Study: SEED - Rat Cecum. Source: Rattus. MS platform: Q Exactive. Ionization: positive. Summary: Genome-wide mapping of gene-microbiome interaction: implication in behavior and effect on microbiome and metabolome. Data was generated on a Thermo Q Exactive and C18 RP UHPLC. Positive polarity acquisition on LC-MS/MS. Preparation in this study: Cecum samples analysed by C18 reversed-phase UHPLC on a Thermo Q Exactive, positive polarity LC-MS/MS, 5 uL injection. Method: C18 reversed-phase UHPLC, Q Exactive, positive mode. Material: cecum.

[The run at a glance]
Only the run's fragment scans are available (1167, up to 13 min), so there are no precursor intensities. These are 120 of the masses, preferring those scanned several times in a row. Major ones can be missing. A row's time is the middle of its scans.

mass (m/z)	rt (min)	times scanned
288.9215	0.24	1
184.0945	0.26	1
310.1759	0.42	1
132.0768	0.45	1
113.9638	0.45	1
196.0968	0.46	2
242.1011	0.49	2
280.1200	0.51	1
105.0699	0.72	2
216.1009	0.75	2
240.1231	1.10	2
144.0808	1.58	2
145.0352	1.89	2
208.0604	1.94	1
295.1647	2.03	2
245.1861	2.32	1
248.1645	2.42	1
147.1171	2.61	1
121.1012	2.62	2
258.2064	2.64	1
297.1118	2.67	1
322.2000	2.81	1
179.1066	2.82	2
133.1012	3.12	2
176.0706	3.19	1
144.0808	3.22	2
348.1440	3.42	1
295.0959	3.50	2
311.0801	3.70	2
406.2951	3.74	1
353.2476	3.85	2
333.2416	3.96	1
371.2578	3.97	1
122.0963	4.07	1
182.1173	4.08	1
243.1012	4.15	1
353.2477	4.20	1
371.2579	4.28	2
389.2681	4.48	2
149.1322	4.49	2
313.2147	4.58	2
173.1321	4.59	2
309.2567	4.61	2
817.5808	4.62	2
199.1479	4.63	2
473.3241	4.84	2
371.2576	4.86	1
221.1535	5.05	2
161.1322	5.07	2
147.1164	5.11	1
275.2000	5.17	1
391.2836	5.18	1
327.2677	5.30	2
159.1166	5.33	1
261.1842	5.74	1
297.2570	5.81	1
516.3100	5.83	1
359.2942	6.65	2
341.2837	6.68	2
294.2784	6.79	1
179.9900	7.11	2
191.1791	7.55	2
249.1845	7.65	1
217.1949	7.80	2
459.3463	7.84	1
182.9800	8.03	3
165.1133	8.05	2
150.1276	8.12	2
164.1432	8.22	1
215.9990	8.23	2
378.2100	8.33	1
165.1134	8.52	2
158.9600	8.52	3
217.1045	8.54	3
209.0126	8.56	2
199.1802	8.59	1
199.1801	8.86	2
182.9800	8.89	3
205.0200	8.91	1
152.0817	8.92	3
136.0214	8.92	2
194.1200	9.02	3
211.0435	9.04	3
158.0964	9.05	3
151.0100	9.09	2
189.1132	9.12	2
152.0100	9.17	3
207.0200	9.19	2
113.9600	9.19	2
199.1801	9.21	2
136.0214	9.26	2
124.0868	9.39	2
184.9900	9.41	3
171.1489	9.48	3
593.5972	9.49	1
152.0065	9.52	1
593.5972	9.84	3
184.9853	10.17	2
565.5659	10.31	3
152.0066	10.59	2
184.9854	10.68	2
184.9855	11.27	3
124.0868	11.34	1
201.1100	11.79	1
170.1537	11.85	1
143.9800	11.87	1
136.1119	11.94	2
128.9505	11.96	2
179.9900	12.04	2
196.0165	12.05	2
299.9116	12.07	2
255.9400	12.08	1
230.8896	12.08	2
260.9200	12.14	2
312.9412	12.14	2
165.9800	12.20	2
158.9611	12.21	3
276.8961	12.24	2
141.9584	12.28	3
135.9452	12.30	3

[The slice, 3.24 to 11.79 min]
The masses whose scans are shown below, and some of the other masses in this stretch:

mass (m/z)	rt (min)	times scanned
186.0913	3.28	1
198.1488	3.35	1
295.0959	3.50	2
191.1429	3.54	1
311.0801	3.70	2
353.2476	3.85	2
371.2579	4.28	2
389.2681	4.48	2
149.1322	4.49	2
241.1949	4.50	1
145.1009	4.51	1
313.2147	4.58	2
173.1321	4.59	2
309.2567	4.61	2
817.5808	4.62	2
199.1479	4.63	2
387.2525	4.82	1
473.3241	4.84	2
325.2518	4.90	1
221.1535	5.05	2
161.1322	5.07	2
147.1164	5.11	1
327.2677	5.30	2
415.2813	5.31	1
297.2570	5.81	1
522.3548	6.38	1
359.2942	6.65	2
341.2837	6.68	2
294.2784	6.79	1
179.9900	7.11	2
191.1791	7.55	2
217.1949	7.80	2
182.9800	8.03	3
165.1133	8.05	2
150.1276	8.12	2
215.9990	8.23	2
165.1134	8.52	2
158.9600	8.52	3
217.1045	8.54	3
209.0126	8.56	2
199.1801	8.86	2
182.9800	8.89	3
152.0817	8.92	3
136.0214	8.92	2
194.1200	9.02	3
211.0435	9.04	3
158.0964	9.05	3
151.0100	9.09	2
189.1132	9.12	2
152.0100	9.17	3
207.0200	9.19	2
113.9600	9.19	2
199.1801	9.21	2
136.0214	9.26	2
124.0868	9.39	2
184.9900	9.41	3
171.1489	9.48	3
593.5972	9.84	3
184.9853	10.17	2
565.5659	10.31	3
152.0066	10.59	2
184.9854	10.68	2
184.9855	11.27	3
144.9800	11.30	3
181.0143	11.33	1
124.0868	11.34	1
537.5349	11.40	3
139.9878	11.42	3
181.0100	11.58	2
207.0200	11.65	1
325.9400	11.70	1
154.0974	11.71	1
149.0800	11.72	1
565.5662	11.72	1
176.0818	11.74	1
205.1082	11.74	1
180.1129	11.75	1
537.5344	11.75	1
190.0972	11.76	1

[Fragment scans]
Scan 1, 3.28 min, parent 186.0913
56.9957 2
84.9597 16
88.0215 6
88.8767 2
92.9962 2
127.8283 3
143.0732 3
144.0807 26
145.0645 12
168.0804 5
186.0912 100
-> Composition C12H12NO+; not identified further. Estimated probability 1.00.
Peak formulas, by exact mass: 186.0912 C12H12NO+ precursor | 168.0804 C12H10N+ | 145.0645 C10H9O+ | 144.0807 C10H10N+ | 143.0732 C10H9N+•

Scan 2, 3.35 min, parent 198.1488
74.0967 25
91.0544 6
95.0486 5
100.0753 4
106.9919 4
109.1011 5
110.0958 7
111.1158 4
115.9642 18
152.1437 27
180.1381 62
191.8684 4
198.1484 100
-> Composition C11H20NO2+; not identified further. Estimated probability 0.99.
Peak formulas, by exact mass: 198.1484 C11H20NO2+ precursor | 180.1381 C11H18NO+ | 152.1437 C10H18N+ | 111.1158 C8H15+ | 110.0958 C7H12N+ | 109.1011 C8H13+ | 100.0753 C5H10NO+ | 95.0486 C6H7O+ | 91.0544 C7H7+ | 74.0967 C4H12N+

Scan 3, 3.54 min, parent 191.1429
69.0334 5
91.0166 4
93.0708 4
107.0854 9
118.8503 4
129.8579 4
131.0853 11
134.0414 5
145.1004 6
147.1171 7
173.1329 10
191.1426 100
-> Composition C13H19O+; not identified further. Estimated probability 0.97.
Possible structures for C13H18O [M+H]+ (probability): 1-(3,3-dimethylcyclohexa-1,5-dien-1-yl)pent-4-en-1-one, C=CCCC(=O)C1=CC(C)(C)CC=C1: 0.11 | 7a-methyl-3-prop-2-enyl-3,3a,4,7-tetrahydro-2H-inden-1-one, C=CCC1CC(=O)C2(C)CC=CCC12: 0.06 | not listed: 0.83
Peak formulas, by exact mass: 191.1426 C13H19O+ precursor | 173.1329 C13H17+ | 147.1171 C11H15+ | 145.1004 C11H13+ | 131.0853 C10H11+ | 107.0854 C8H11+ | 93.0708 C7H9+ | 69.0334 C4H5O+

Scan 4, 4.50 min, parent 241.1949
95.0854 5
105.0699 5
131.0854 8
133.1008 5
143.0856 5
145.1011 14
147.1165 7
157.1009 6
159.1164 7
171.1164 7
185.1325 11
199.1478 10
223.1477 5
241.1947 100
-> Composition C18H25+; not identified further. Estimated probability 1.00.
Peak formulas, by exact mass: 241.1947 C18H25+ precursor | 199.1478 C15H19+ | 185.1325 C14H17+ | 171.1164 C13H15+ | 159.1164 C12H15+ | 157.1009 C12H13+ | 147.1165 C11H15+ | 145.1011 C11H13+ | 143.0856 C11H11+ | 133.1008 C10H13+ | 131.0854 C10H11+ | 105.0699 C8H9+ | 95.0854 C7H11+

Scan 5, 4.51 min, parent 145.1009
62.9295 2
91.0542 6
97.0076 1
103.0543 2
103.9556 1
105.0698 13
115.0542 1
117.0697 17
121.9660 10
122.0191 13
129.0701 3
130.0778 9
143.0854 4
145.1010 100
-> Composition C11H13+; not identified further. Estimated probability 1.00.
Peak formulas, by exact mass: 145.1010 C11H13+ precursor | 130.0778 C10H10+• | 129.0701 C10H9+ | 117.0697 C9H9+ | 115.0542 C9H7+ | 105.0698 C8H9+ | 103.0543 C8H7+ | 91.0542 C7H7+

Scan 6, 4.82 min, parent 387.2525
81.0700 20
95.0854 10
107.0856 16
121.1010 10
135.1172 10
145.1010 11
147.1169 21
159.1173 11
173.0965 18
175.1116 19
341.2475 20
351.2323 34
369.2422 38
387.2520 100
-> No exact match. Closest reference: Muricholic acid, CC(CCC(=O)O)C1CCC2C3C(O)C(O)C4CC(O)CCC4(C)C3CCC12C ([M+H-2H2O]+ 373.2737), shifted by +13.9793 (+O -H2). 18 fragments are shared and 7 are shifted. That gives C24H35O4+. The scaffold is a hypothesis.
Peak formulas, by exact mass: 387.2520 C24H35O4+ precursor | 369.2422 C24H33O3+ | 351.2323 C24H31O2+ | 175.1116 C12H15O+ | 173.0965 C12H13O+ | 159.1173 C12H15+ | 147.1169 C11H15+ | 145.1010 C11H13+ | 135.1172 C10H15+ | 121.1010 C9H13+ | 107.0856 C8H11+ | 95.0854 C7H11+ | 81.0700 C6H9+

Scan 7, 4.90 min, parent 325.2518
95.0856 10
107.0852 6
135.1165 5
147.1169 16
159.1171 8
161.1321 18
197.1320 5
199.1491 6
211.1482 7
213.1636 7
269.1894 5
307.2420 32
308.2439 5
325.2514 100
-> Composition C23H33O+; not identified further. Estimated probability 0.98.
Peak formulas, by exact mass: 325.2514 C23H33O+ precursor | 307.2420 C23H31+ | 269.1894 C19H25O+ | 213.1636 C16H21+ | 211.1482 C16H19+ | 197.1320 C15H17+ | 161.1321 C12H17+ | 159.1171 C12H15+ | 147.1169 C11H15+ | 135.1165 C10H15+ | 107.0852 C8H11+ | 95.0856 C7H11+

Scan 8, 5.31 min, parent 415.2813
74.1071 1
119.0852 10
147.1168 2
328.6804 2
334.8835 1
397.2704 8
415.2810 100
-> Composition C24H40NaO4+; not identified further. Estimated probability 1.00.
Possible structures for C24H40O4 [M+Na]+ (probability): Deoxycholic acid, CC(CCC(=O)O)C1CCC2C3CCC4CC(O)CCC4(C)C3CC(O)C12C: 0.11 | not listed: 0.89
Peak formulas, by exact mass: 415.2810 C24H40NaO4+ precursor | 397.2704 C24H38NaO3+ | 147.1168 C11H15+ | 119.0852 C9H11+

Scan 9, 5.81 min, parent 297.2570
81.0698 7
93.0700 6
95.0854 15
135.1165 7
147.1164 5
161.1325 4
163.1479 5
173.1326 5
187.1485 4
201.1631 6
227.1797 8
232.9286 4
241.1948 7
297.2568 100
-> Best ion formula, uncertain: C22H33+. Estimated probability 0.79.
Peak formulas, by exact mass: 297.2568 C22H33+ precursor | 241.1948 C18H25+ | 227.1797 C17H23+ | 201.1631 C15H21+ | 187.1485 C14H19+ | 173.1326 C13H17+ | 163.1479 C12H19+ | 161.1325 C12H17+ | 147.1164 C11H15+ | 135.1165 C10H15+ | 95.0854 C7H11+ | 93.0700 C7H9+ | 81.0698 C6H9+

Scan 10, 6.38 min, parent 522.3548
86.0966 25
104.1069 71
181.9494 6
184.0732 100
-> Composition C26H53NO7P+; not identified further. Estimated probability 1.00. Likely class: Glycerophospholipids.
Peak formulas, by exact mass: 184.0732 C5H15NO4P+ | 104.1069 C5H14NO+ | 86.0966 C5H12N+

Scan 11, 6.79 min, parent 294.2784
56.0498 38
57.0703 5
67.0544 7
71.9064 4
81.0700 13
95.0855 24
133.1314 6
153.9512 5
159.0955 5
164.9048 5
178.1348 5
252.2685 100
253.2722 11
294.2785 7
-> Best ion formula, uncertain: C19H36NO+. Estimated probability 0.77.
Possible structures for C19H37NO2 [M+H-H2O]+ (probability): CCCCCCCCCCCCC=CC(O)C(C)NC(C)=O (in silico): 0.10 | CCCCCCCCCCCCCC=CC(O)CNC(C)=O (in silico): 0.04 | not listed: 0.86
Peak formulas, by exact mass: 294.2785 C19H36NO+ precursor | 252.2685 C17H34N+ | 95.0855 C7H11+ | 81.0700 C6H9+ | 67.0544 C5H7+ | 57.0703 C4H9+ | 56.0498 C3H6N+

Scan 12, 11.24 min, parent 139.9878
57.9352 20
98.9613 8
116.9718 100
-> Reads as inorganic or metal-containing ion. Estimated probability 0.80.

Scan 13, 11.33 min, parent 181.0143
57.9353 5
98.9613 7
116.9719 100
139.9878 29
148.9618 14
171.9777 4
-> Reads as inorganic or metal-containing ion. Estimated probability 0.80.

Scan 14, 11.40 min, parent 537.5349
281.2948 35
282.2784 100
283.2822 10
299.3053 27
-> [M+H]+ of C34H68N2O2; a weak lead is N-[2-(hexadecanoylamino)ethyl]hexadecanamide, CCCCCCCCCCCCCCCC(=O)NCCNC(=O)CCCCCCCCCCCCCCC or something close to it. Estimated probability 0.68. Likely class: Fatty Acyls.
Peak formulas, by exact mass: 299.3053 C18H39N2O+ | 282.2784 C18H36NO+ | 281.2948 C18H37N2+

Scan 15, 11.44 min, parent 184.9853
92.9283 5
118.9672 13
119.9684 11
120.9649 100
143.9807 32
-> Reads as inorganic or metal-containing ion. Estimated probability 0.80.

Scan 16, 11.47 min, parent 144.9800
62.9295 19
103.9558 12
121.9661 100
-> Reads as inorganic or metal-containing ion. A better scan would help confirm this. Estimated probability 0.78.

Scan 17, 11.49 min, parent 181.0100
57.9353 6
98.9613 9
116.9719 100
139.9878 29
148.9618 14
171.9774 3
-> Reads as inorganic or metal-containing ion. Estimated probability 0.80.

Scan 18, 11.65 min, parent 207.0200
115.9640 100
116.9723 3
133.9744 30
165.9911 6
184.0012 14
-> Reads as inorganic or metal-containing ion. A better scan would help confirm this. Estimated probability 0.78.

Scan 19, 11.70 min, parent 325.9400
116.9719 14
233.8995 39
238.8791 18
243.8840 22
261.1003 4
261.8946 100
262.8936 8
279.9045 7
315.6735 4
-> Reads as inorganic or metal-containing ion. Estimated probability 0.80.

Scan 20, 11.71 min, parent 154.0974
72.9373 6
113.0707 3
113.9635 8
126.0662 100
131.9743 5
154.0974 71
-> Likely formula C7H11N3O ([M+H]+, ion C7H12N3O+). Estimated probability 0.81.
Possible structures for C7H11N3O [M+H]+ (probability): 4-ethoxy-6-methylpyrimidin-2-amine, CCOc1cc(C)nc(N)n1: 0.12 | not listed: 0.88
Peak formulas, by exact mass: 154.0974 C7H12N3O+ precursor | 126.0662 C5H8N3O+

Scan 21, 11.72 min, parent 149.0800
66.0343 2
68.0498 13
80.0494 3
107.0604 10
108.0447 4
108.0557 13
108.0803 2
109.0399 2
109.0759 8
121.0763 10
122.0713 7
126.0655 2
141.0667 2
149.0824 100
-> Small ions: 80.0494 C5H6N+, 68.0498 C4H6N+, 66.0343 C4H4N+. Formula: undetermined. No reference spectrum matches.

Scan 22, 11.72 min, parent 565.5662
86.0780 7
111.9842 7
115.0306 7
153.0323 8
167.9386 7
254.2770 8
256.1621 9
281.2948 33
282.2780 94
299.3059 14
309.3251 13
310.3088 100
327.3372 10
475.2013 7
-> Composition C36H73N2O2+; not identified further. Estimated probability 1.00.
Peak formulas, by exact mass: 327.3372 C20H43N2O+ | 309.3251 C20H41N2+ | 299.3059 C18H39N2O+ | 282.2780 C18H36NO+ | 281.2948 C18H37N2+

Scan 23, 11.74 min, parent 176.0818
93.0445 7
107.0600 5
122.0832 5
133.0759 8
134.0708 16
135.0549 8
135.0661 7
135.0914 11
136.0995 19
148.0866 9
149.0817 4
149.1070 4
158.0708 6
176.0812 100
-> Composition C9H10N3O+; not identified further. Estimated probability 0.98.
Peak formulas, by exact mass: 176.0812 C9H10N3O+ precursor | 158.0708 C9H8N3+ | 148.0866 C8H10N3+ | 135.0549 C7H7N2O+ | 134.0708 C7H8N3+ | 133.0759 C8H9N2+ | 122.0832 C7H10N2+• | 107.0600 C6H7N2+ | 93.0445 C5H5N2+

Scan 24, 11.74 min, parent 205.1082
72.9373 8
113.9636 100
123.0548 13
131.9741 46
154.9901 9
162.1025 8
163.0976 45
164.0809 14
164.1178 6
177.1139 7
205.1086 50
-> Composition C10H13N4O+; not identified further. Another ion of the same compound would help confirm this.

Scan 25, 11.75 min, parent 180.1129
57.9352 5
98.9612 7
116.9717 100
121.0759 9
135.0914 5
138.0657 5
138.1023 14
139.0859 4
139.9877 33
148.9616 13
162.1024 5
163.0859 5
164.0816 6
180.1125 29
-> Best ion formula, uncertain: C9H14N3O+. A better scan would help confirm this. Some main peaks are unassigned, so the spectrum may be mixed.

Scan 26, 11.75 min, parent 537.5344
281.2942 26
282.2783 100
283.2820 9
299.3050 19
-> [M+H]+ of C34H68N2O2; a weak lead is N-[2-(hexadecanoylamino)ethyl]hexadecanamide, CCCCCCCCCCCCCCCC(=O)NCCNC(=O)CCCCCCCCCCCCCCC or something close to it. Estimated probability 0.68.
Peak formulas, by exact mass: 299.3050 C18H39N2O+ | 282.2783 C18H36NO+ | 281.2942 C18H37N2+

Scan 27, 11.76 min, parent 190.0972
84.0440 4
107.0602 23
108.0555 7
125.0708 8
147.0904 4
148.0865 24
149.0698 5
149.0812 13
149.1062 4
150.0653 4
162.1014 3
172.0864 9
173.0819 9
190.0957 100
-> Neutral losses: H2O to 172.0864, CO to 162.1014, C2H2O to 148.0865, HNCO to 147.0904. Small ions: 172.0864 C10H10N3+, 148.0865 C8H10N3+, 108.0555 C5H6N3+, 107.0602 C6H7N2+, 84.0440 C4H6NO+. Commonly read as 84.0440 (glutamate or glutamine fragment), though other structures fit. Formula: undetermined. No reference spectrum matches.

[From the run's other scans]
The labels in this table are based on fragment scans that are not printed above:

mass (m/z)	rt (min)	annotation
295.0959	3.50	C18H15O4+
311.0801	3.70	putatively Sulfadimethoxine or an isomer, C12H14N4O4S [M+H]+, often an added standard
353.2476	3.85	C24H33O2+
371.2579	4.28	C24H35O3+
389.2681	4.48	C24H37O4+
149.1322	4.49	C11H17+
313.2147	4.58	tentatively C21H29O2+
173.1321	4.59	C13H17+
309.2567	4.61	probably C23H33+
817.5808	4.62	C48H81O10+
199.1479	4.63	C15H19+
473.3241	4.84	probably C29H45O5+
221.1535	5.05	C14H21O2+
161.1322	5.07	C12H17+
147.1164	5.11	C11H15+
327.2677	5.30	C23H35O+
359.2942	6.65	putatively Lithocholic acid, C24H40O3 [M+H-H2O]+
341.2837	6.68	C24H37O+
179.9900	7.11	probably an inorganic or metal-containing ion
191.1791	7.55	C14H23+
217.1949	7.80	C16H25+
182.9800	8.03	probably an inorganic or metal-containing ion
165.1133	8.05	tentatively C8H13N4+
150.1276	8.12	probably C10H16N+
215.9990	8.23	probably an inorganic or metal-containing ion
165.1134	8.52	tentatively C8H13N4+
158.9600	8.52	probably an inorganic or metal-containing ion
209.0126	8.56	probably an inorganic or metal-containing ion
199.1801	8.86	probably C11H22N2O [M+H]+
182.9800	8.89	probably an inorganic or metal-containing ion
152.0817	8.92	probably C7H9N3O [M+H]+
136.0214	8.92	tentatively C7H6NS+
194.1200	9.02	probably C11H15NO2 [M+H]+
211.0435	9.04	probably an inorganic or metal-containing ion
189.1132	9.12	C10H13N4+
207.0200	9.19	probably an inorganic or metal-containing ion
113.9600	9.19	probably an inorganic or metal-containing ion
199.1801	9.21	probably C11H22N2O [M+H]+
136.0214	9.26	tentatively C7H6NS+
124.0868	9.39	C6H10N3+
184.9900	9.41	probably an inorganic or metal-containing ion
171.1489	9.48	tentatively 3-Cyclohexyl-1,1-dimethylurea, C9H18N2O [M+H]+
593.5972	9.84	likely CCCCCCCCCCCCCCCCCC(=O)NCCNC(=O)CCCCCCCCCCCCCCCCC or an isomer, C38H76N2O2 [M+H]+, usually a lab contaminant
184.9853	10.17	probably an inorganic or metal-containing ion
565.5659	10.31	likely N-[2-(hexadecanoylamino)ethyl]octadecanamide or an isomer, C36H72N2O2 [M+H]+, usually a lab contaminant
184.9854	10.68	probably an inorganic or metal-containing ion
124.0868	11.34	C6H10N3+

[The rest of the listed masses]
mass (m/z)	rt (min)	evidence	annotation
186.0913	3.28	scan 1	C12H12NO+
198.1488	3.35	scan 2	C11H20NO2+
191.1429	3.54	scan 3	C13H19O+
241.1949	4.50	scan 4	C18H25+
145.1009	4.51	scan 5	C11H13+
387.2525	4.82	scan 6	C24H35O4+
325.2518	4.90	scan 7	C23H33O+
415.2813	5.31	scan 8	C24H40NaO4+
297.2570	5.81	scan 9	tentatively C22H33+
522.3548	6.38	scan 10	C26H53NO7P+
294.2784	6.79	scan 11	tentatively C19H36NO+
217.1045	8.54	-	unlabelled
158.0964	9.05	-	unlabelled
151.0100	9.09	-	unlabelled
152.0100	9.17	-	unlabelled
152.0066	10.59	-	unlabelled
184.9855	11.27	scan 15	probably an inorganic or metal-containing ion
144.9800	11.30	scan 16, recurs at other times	probably an inorganic or metal-containing ion (perhaps background, or a peak's tail)
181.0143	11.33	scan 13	probably an inorganic or metal-containing ion
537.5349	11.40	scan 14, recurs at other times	tentatively N-[2-(hexadecanoylamino)ethyl]hexadecanamide or an isomer, C34H68N2O2 [M+H]+, usually a lab contaminant (perhaps background, or a peak's tail)
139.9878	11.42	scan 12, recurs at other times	probably an inorganic or metal-containing ion (perhaps background, or a peak's tail)
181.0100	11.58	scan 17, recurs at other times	probably an inorganic or metal-containing ion (perhaps background, or a peak's tail)
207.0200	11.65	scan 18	probably an inorganic or metal-containing ion
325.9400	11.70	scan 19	probably an inorganic or metal-containing ion
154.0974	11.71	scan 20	probably C7H11N3O [M+H]+
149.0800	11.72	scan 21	unlabelled
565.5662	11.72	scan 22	C36H73N2O2+
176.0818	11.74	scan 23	C9H10N3O+
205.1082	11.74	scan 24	probably C10H13N4O+
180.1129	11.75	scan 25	tentatively C9H14N3O+ (the spectrum may be mixed)
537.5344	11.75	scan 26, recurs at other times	tentatively N-[2-(hexadecanoylamino)ethyl]hexadecanamide or an isomer, C34H68N2O2 [M+H]+, usually a lab contaminant (perhaps background, or a peak's tail)
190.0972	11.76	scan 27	unlabelled